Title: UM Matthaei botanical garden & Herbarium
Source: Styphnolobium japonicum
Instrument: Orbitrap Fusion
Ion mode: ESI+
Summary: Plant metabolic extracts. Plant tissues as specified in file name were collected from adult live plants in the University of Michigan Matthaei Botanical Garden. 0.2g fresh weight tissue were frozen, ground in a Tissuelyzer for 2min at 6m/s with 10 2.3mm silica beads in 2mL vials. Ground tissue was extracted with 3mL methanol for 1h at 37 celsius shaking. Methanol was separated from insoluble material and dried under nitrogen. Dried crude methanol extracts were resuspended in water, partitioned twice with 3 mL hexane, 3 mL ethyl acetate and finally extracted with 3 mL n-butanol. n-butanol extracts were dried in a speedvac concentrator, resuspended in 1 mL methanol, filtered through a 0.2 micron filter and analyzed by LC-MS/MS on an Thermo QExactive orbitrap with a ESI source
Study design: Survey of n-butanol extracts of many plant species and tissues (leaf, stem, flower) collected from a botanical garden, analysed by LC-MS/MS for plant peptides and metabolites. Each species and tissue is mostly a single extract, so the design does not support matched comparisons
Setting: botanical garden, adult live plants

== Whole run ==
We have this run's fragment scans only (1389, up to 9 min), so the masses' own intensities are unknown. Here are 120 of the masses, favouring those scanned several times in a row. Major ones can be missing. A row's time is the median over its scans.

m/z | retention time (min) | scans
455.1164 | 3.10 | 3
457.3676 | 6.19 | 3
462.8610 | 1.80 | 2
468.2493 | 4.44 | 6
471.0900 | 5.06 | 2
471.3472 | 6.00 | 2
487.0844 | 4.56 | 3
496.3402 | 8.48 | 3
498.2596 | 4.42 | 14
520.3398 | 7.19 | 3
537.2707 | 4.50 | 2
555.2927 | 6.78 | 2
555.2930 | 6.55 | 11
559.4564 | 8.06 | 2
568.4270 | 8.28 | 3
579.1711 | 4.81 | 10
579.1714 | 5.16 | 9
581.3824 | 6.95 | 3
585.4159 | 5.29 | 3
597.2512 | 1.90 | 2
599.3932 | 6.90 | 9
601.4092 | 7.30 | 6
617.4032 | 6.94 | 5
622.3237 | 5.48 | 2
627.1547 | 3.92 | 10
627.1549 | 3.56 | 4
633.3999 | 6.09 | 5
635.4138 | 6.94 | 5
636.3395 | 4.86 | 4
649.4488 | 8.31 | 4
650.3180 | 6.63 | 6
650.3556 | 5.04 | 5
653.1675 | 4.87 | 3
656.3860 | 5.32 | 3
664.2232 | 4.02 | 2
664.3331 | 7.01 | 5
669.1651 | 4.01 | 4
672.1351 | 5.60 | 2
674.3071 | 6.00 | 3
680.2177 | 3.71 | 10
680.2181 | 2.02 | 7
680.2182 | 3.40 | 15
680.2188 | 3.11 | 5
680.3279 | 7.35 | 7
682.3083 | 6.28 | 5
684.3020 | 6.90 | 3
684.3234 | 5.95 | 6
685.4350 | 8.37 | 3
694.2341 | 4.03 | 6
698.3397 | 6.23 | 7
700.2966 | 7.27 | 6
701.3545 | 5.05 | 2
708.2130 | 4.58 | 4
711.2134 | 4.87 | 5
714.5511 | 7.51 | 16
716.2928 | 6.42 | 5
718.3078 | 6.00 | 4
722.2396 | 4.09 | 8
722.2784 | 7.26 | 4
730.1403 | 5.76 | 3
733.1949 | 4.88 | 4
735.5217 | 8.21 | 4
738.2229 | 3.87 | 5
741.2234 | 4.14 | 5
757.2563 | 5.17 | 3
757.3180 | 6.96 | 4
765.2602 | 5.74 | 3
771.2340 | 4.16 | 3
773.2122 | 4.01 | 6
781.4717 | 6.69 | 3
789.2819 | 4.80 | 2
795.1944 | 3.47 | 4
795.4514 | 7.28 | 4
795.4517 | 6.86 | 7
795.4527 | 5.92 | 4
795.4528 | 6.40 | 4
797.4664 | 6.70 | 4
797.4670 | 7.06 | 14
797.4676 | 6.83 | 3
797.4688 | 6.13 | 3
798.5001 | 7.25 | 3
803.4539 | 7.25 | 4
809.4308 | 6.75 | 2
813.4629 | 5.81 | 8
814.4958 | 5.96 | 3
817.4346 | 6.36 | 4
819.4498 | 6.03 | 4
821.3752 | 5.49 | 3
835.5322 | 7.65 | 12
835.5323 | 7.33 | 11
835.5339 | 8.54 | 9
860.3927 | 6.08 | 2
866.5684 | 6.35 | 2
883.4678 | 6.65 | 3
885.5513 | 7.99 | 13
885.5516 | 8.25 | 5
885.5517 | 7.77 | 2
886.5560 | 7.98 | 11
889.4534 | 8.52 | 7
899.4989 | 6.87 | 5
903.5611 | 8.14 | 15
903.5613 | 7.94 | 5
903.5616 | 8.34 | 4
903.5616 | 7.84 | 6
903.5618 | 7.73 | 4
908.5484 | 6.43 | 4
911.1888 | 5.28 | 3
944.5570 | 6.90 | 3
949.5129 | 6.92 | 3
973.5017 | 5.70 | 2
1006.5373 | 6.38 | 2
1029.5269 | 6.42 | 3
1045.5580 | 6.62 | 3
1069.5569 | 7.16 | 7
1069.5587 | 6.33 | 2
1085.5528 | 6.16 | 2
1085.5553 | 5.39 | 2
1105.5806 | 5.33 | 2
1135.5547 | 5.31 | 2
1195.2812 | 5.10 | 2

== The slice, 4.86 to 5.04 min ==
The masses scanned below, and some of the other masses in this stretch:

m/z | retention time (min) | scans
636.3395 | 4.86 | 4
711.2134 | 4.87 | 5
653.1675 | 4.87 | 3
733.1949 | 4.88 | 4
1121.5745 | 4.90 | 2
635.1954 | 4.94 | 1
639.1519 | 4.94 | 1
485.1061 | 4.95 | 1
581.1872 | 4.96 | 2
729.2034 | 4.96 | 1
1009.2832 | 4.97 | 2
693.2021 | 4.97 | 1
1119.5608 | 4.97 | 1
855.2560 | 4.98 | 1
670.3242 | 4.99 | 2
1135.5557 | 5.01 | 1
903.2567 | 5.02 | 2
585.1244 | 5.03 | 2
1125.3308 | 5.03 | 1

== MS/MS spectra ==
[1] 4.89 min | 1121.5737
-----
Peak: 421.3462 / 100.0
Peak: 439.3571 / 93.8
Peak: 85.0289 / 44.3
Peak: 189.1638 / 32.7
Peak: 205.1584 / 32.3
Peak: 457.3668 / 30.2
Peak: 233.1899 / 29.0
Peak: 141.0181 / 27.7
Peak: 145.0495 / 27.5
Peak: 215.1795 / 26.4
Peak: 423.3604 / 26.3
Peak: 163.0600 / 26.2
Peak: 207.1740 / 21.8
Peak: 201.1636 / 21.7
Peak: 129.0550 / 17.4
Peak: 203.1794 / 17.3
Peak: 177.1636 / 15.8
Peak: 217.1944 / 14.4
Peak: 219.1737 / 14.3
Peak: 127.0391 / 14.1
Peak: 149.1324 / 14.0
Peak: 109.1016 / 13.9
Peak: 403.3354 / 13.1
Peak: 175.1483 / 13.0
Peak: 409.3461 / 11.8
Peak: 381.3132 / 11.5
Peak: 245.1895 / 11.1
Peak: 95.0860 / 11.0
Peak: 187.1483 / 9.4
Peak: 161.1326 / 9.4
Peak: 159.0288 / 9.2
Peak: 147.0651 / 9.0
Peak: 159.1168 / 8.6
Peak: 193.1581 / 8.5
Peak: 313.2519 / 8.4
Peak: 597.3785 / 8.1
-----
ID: [M+H]+ of C54H88O24; a weak lead is CC1OC(OC2C(OC3C(OC4CCC5(C)C(CCC6(C)C5CC=C5C7CC(C)(C)C(O)C(OC8OC(CO)C(O)C(O)C8O)C7(C)CCC56C)C4(C)CO)OC(C(=O)O)C(O)C3O)OC(CO)C(O)C2O)C(O)C(O)C1O or something close to it. Likely class: Prenol lipids.
Peak assignments:
  85.0289 C4H5O2+
  95.0860 C7H11+
  109.1016 C8H13+
  127.0391 C6H7O3+
  129.0550 C6H9O3+
  141.0181 C6H5O4+
  145.0495 C6H9O4+
  147.0651 C6H11O4+
  149.1324 C11H17+
  159.0288 C6H7O5+
  159.1168 C12H15+
  161.1326 C12H17+
  163.0600 C6H11O5+
  175.1483 C13H19+
  177.1636 C13H21+
  187.1483 C14H19+
  189.1638 C14H21+
  201.1636 C15H21+
  203.1794 C15H23+
  205.1584 C14H21O+
  207.1740 C14H23O+
  215.1795 C16H23+
  233.1899 C16H25O+
  403.3354 C30H43+
  409.3461 C29H45O+
  421.3462 C30H45O+
  439.3571 C30H47O2+

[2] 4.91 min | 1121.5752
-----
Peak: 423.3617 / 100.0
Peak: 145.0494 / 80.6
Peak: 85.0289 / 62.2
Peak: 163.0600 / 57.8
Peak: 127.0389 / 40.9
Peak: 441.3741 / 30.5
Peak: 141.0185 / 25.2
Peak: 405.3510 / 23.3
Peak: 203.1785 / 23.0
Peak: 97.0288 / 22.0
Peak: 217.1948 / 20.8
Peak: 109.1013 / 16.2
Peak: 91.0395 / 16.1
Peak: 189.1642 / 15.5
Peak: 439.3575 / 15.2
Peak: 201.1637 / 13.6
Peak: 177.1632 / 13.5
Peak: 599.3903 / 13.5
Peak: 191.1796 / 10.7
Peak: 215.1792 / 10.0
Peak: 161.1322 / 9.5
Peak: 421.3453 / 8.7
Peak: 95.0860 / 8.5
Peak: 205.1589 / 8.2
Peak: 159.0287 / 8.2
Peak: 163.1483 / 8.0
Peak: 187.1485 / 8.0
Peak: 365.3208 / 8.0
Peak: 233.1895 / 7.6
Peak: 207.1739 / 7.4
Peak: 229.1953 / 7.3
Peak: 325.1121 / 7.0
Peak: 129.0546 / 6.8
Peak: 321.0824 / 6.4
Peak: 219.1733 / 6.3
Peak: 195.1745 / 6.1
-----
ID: C54H89O24+; most likely C54H88O24 as [M+H]+. No structure assigned. Likely class: Prenol lipids.
Peak assignments:
  85.0289 C4H5O2+
  91.0395 C3H7O3+
  95.0860 C7H11+
  97.0288 C5H5O2+
  109.1013 C8H13+
  127.0389 C6H7O3+
  129.0546 C6H9O3+
  141.0185 C6H5O4+
  145.0494 C6H9O4+
  159.0287 C6H7O5+
  161.1322 C12H17+
  163.0600 C6H11O5+
  163.1483 C12H19+
  177.1632 C13H21+
  187.1485 C14H19+
  189.1642 C14H21+
  191.1796 C14H23+
  195.1745 C13H23O+
  201.1637 C15H21+
  205.1589 C14H21O+
  207.1739 C14H23O+
  215.1792 C16H23+
  217.1948 C16H25+
  229.1953 C17H25+
  321.0824 C12H17O10+
  365.3208 C27H41+
  405.3510 C30H45+
  423.3617 C30H47O+
  439.3575 C30H47O2+
  441.3741 C30H49O2+

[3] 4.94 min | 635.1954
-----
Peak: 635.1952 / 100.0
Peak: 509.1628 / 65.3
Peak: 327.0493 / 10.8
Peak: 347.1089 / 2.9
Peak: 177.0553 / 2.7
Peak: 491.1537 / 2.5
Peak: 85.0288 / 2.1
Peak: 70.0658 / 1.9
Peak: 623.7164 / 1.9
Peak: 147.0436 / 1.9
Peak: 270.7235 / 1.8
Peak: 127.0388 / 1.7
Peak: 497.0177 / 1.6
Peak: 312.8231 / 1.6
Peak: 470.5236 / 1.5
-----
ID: Tentative composition C28H36NaO15+.
Peak assignments:
  177.0553 C10H9O3+
  509.1628 C22H30NaO12+
  635.1952 C28H36NaO15+ precursor

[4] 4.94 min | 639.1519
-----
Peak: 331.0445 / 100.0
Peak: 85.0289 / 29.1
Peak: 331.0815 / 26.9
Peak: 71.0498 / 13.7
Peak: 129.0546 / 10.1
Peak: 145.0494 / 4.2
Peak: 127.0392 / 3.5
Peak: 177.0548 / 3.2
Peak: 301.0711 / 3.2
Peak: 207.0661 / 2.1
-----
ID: Small ions: 85.0289 C4H5O2+, 71.0498 C4H7O+. Tentative formulas, best first: C23H31N2O19+, score 0.21.

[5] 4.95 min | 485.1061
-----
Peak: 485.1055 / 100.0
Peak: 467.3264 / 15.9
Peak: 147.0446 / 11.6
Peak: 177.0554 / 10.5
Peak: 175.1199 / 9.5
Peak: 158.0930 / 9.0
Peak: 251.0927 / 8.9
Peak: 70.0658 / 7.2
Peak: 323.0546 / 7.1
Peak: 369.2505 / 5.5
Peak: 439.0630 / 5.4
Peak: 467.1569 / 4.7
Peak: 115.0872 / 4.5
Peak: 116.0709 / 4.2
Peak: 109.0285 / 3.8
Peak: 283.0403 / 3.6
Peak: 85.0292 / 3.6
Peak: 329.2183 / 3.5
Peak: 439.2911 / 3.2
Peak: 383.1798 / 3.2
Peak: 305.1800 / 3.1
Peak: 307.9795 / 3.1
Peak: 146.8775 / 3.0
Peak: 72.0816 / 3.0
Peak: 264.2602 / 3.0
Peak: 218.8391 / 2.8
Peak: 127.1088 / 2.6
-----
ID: Mass differences fit C6H10O5 to 323.0546. Small ions: 158.0930 C6H12N3O2+, 116.0709 C5H10NO2+, 115.0872 C5H11N2O+, 109.0285 C6H5O2+, 85.0292 C4H5O2+, 70.0658 C4H8N+.

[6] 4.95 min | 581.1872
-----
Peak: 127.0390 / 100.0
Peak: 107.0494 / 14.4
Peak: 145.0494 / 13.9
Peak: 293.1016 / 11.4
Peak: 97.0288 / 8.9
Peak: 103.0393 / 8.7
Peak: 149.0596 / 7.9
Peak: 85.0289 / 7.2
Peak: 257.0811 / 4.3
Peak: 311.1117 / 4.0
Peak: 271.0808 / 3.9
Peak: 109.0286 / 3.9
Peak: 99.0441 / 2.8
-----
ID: Composition C27H33O14+; not identified further.
Peak assignments:
  85.0289 C4H5O2+
  97.0288 C5H5O2+
  103.0393 C4H7O3+
  107.0494 C7H7O+
  127.0390 C6H7O3+
  145.0494 C6H9O4+
  149.0596 C9H9O2+
  257.0811 C15H13O4+
  293.1016 C15H17O6+

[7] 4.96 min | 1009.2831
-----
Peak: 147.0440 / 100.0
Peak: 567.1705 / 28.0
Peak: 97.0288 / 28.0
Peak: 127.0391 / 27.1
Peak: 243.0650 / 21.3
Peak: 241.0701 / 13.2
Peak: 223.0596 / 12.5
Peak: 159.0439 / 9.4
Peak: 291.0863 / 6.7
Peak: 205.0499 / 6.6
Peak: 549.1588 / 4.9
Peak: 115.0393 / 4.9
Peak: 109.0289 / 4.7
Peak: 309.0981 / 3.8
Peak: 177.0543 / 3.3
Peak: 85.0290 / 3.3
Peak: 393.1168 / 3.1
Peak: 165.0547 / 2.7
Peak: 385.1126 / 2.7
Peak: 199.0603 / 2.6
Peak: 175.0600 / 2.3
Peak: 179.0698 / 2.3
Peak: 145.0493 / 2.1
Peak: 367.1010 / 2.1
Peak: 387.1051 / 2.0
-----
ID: Small ions: 127.0391 C6H7O3+, 97.0288 C5H5O2+.

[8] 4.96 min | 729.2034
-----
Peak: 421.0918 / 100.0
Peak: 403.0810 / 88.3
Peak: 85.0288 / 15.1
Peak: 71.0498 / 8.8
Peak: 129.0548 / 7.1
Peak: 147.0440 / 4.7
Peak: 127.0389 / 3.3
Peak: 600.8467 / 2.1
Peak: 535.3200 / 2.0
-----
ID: C35H37O17+; most likely C35H36O17 as [M+H]+. No structure assigned.
Peak assignments:
  71.0498 C4H7O+
  85.0288 C4H5O2+
  129.0548 C6H9O3+
  147.0440 C9H7O2+
  403.0810 C23H15O7+
  421.0918 C23H17O8+

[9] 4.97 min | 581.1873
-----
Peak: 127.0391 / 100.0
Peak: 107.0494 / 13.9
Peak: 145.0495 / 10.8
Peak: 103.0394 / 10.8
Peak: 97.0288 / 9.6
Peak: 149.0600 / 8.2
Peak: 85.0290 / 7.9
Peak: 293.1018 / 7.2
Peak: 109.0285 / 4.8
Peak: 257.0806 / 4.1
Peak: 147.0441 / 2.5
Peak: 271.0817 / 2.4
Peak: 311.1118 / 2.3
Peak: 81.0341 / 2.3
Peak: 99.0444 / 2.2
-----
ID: Composition C27H33O14+; not identified further.
Peak assignments:
  85.0290 C4H5O2+
  97.0288 C5H5O2+
  103.0394 C4H7O3+
  107.0494 C7H7O+
  109.0285 C6H5O2+
  127.0391 C6H7O3+
  145.0495 C6H9O4+
  149.0600 C9H9O2+
  257.0806 C15H13O4+
  293.1018 C15H17O6+

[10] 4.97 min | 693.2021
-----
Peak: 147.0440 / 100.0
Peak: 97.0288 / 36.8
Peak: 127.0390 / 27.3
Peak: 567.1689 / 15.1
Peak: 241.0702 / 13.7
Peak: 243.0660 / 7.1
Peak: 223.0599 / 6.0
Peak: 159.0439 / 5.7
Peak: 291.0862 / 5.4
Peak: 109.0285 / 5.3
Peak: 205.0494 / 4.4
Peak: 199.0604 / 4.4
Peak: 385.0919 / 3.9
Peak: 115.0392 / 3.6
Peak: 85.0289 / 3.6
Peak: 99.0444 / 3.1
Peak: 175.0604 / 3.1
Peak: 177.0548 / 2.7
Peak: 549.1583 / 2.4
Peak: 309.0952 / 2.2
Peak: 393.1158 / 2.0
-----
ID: C32H37O17+; most likely C32H36O17 as [M+H]+. No structure assigned. Likely class: Flavonoids. A better scan would help confirm this.
Peak assignments:
  97.0288 C5H5O2+
  109.0285 C6H5O2+
  127.0390 C6H7O3+
  147.0440 C9H7O2+
  159.0439 C10H7O2+
  199.0604 C9H11O5+
  205.0494 C11H9O4+
  223.0599 C11H11O5+
  241.0702 C11H13O6+
  243.0660 C14H11O4+
  291.0862 C15H15O6+

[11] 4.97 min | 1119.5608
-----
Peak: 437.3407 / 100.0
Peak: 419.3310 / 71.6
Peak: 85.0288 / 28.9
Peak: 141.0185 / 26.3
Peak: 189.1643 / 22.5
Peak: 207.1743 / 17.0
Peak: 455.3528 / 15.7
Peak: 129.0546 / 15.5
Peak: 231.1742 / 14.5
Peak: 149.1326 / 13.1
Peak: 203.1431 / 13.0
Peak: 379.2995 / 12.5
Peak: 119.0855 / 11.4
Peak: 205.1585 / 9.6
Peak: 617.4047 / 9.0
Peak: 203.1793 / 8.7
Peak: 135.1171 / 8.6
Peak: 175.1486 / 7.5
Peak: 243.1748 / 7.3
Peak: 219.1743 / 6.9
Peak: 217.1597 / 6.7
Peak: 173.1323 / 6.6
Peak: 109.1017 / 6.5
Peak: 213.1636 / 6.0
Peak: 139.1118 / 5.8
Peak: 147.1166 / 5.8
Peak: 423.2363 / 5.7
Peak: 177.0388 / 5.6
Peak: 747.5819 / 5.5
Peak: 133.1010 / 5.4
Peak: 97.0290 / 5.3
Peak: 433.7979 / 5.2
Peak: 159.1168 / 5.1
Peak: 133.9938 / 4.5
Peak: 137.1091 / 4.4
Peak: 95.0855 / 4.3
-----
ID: [M+H]+ of C54H86O24; a weak lead is Lablaboside B, CC1OC(OC2C(OC3C(OC4CCC5(C)C(CCC6(C)C5CC=C5C7CC(C)(C)CCC7(C(=O)OC7OC(CO)C(O)C(O)C7O)CCC56C)C4(C)CO)OC(C(=O)O)C(O)C3O)OC(CO)C(O)C2O)C(O)C(O)C1O or something close to it. Likely class: Prenol lipids.
Peak assignments:
  85.0288 C4H5O2+
  95.0855 C7H11+
  97.0290 C5H5O2+
  109.1017 C8H13+
  119.0855 C9H11+
  129.0546 C6H9O3+
  133.1010 C10H13+
  135.1171 C10H15+
  139.1118 C9H15O+
  141.0185 C6H5O4+
  147.1166 C11H15+
  149.1326 C11H17+
  159.1168 C12H15+
  173.1323 C13H17+
  175.1486 C13H19+
  177.0388 C6H9O6+
  189.1643 C14H21+
  203.1431 C14H19O+
  203.1793 C15H23+
  205.1585 C14H21O+
  207.1743 C14H23O+
  213.1636 C16H21+
  217.1597 C15H21O+
  219.1743 C15H23O+
  231.1742 C16H23O+
  243.1748 C17H23O+
  379.2995 C27H39O+
  419.3310 C30H43O+
  437.3407 C30H45O2+
  455.3528 C30H47O3+
  617.4047 C36H57O8+

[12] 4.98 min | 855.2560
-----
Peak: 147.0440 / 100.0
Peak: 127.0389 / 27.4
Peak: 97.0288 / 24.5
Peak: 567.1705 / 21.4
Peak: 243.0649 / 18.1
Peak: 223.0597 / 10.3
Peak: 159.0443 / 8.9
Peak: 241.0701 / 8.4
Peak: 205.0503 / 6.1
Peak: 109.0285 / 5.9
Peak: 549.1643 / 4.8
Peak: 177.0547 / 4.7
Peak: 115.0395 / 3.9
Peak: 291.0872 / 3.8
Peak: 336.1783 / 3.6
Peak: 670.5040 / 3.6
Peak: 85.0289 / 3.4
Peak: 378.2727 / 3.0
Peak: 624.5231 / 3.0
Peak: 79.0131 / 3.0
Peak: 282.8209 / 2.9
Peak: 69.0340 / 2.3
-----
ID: Tentative composition C38H47O22+.
Peak assignments:
  97.0288 C5H5O2+
  109.0285 C6H5O2+
  127.0389 C6H7O3+
  147.0440 C9H7O2+
  159.0443 C10H7O2+
  177.0547 C10H9O3+
  205.0503 C11H9O4+
  223.0597 C11H11O5+
  243.0649 C14H11O4+
  567.1705 C26H31O14+

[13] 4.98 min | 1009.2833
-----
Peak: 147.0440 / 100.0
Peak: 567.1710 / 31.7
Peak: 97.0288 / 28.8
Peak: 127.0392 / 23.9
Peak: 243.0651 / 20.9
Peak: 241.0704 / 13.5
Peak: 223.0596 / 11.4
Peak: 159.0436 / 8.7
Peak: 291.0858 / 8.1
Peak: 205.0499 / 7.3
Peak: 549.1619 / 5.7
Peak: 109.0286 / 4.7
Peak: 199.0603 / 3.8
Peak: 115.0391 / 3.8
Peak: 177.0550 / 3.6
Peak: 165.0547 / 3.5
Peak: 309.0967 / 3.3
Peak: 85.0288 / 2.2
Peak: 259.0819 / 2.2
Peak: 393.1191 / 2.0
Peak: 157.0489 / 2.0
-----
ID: Small ions: 127.0392 C6H7O3+, 97.0288 C5H5O2+.

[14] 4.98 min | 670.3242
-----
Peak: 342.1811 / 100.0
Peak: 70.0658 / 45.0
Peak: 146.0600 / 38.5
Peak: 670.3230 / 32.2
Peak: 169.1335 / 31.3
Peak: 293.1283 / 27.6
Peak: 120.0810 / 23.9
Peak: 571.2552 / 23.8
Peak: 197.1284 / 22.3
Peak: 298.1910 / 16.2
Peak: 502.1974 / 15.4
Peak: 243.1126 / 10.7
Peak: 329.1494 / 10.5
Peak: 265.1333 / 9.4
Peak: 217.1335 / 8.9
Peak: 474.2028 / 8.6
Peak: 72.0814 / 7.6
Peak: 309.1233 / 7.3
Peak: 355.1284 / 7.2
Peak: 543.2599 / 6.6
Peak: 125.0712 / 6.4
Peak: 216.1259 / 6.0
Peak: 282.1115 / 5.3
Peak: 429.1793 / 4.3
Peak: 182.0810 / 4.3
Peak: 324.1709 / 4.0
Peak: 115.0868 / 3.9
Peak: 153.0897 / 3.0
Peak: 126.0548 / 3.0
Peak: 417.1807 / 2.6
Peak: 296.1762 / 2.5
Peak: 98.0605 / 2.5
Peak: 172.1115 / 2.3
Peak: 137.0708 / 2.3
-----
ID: C37H44N5O7+; most likely C37H43N5O7 as [M+H]+. No structure assigned.
Peak assignments:
  70.0658 C4H8N+
  72.0814 C4H10N+
  120.0810 C8H10N+
  125.0712 C6H9N2O+
  146.0600 C9H8NO+
  169.1335 C9H17N2O+
  182.0810 C9H12NO3+
  197.1284 C10H17N2O2+
  217.1335 C13H17N2O+
  243.1126 C14H15N2O2+
  265.1333 C17H17N2O+
  293.1283 C18H17N2O2+
  298.1910 C18H24N3O+
  309.1233 C18H17N2O3+
  329.1494 C18H21N2O4+
  342.1811 C19H24N3O3+
  474.2028 C27H28N3O5+
  502.1974 C28H28N3O6+
  543.2599 C31H35N4O5+
  571.2552 C32H35N4O6+ (C5H9NO lost)
  670.3230 C37H44N5O7+ precursor

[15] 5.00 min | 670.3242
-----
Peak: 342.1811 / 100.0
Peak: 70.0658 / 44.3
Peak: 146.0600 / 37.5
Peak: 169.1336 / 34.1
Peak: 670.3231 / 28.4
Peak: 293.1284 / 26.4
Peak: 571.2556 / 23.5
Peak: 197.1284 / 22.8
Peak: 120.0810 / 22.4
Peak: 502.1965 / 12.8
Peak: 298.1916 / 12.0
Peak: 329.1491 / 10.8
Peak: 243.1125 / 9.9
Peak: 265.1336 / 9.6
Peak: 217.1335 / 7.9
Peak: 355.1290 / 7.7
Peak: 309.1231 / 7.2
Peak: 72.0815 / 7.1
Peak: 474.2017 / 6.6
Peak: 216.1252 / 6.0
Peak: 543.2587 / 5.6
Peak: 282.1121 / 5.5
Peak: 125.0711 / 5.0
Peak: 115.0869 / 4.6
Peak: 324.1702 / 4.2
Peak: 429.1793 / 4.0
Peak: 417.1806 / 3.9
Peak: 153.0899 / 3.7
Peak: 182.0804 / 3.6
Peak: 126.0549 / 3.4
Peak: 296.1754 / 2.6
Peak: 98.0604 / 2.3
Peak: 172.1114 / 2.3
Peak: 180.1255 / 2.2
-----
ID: C37H44N5O7+; most likely C37H43N5O7 as [M+H]+. No structure assigned.
Peak assignments:
  70.0658 C4H8N+
  72.0815 C4H10N+
  115.0869 C5H11N2O+
  120.0810 C8H10N+
  125.0711 C6H9N2O+
  146.0600 C9H8NO+
  169.1336 C9H17N2O+
  197.1284 C10H17N2O2+
  216.1252 C11H14N5+
  217.1335 C13H17N2O+
  243.1125 C14H15N2O2+
  265.1336 C17H17N2O+
  293.1284 C18H17N2O2+
  298.1916 C18H24N3O+
  309.1231 C18H17N2O3+
  324.1702 C19H22N3O2+
  342.1811 C19H24N3O3+
  355.1290 C19H19N2O5+
  474.2017 C27H28N3O5+
  502.1965 C28H28N3O6+
  571.2556 C32H35N4O6+ (C5H9NO lost)
  670.3231 C37H44N5O7+ precursor

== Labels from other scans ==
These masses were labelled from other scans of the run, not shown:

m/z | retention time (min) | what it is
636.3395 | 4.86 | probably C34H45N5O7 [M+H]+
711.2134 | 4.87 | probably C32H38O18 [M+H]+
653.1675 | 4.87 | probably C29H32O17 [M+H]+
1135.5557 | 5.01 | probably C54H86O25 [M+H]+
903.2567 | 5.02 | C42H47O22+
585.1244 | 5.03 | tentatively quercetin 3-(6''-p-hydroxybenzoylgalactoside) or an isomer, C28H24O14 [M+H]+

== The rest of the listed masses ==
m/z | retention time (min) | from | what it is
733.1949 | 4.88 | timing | probably [M+Na]+ of the molecule that gives 711.2134 (C32H38O18)
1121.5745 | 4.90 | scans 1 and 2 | tentatively CC1OC(OC2C(OC3C(OC4CCC5(C)C(CCC6(C)C5CC=C5C7CC(C)(C)C(O)C(OC8OC(CO)C(O)C(O)C8O)C7(C)CCC56C)C4(C)CO)OC(C(=O)O)C(O)C3O)OC(CO)C(O)C2O)C(O)C(O)C1O or an isomer, C54H88O24 [M+H]+
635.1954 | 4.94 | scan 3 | tentatively C28H36NaO15+
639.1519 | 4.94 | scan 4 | unknown
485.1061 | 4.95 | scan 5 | unknown
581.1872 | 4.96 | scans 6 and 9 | C27H33O14+
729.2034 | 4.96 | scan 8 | probably C35H36O17 [M+H]+
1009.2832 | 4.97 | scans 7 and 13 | unknown
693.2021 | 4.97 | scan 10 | probably C32H36O17 [M+H]+
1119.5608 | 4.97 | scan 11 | tentatively Lablaboside B or an isomer, C54H86O24 [M+H]+
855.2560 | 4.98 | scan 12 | tentatively C38H47O22+
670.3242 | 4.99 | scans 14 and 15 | probably C37H43N5O7 [M+H]+
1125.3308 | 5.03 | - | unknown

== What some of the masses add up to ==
- At 4.87 min, 2 masses probably come from one molecule, C32H38O18: 711.2134 [M+H]+ and 733.1949 [M+Na]+.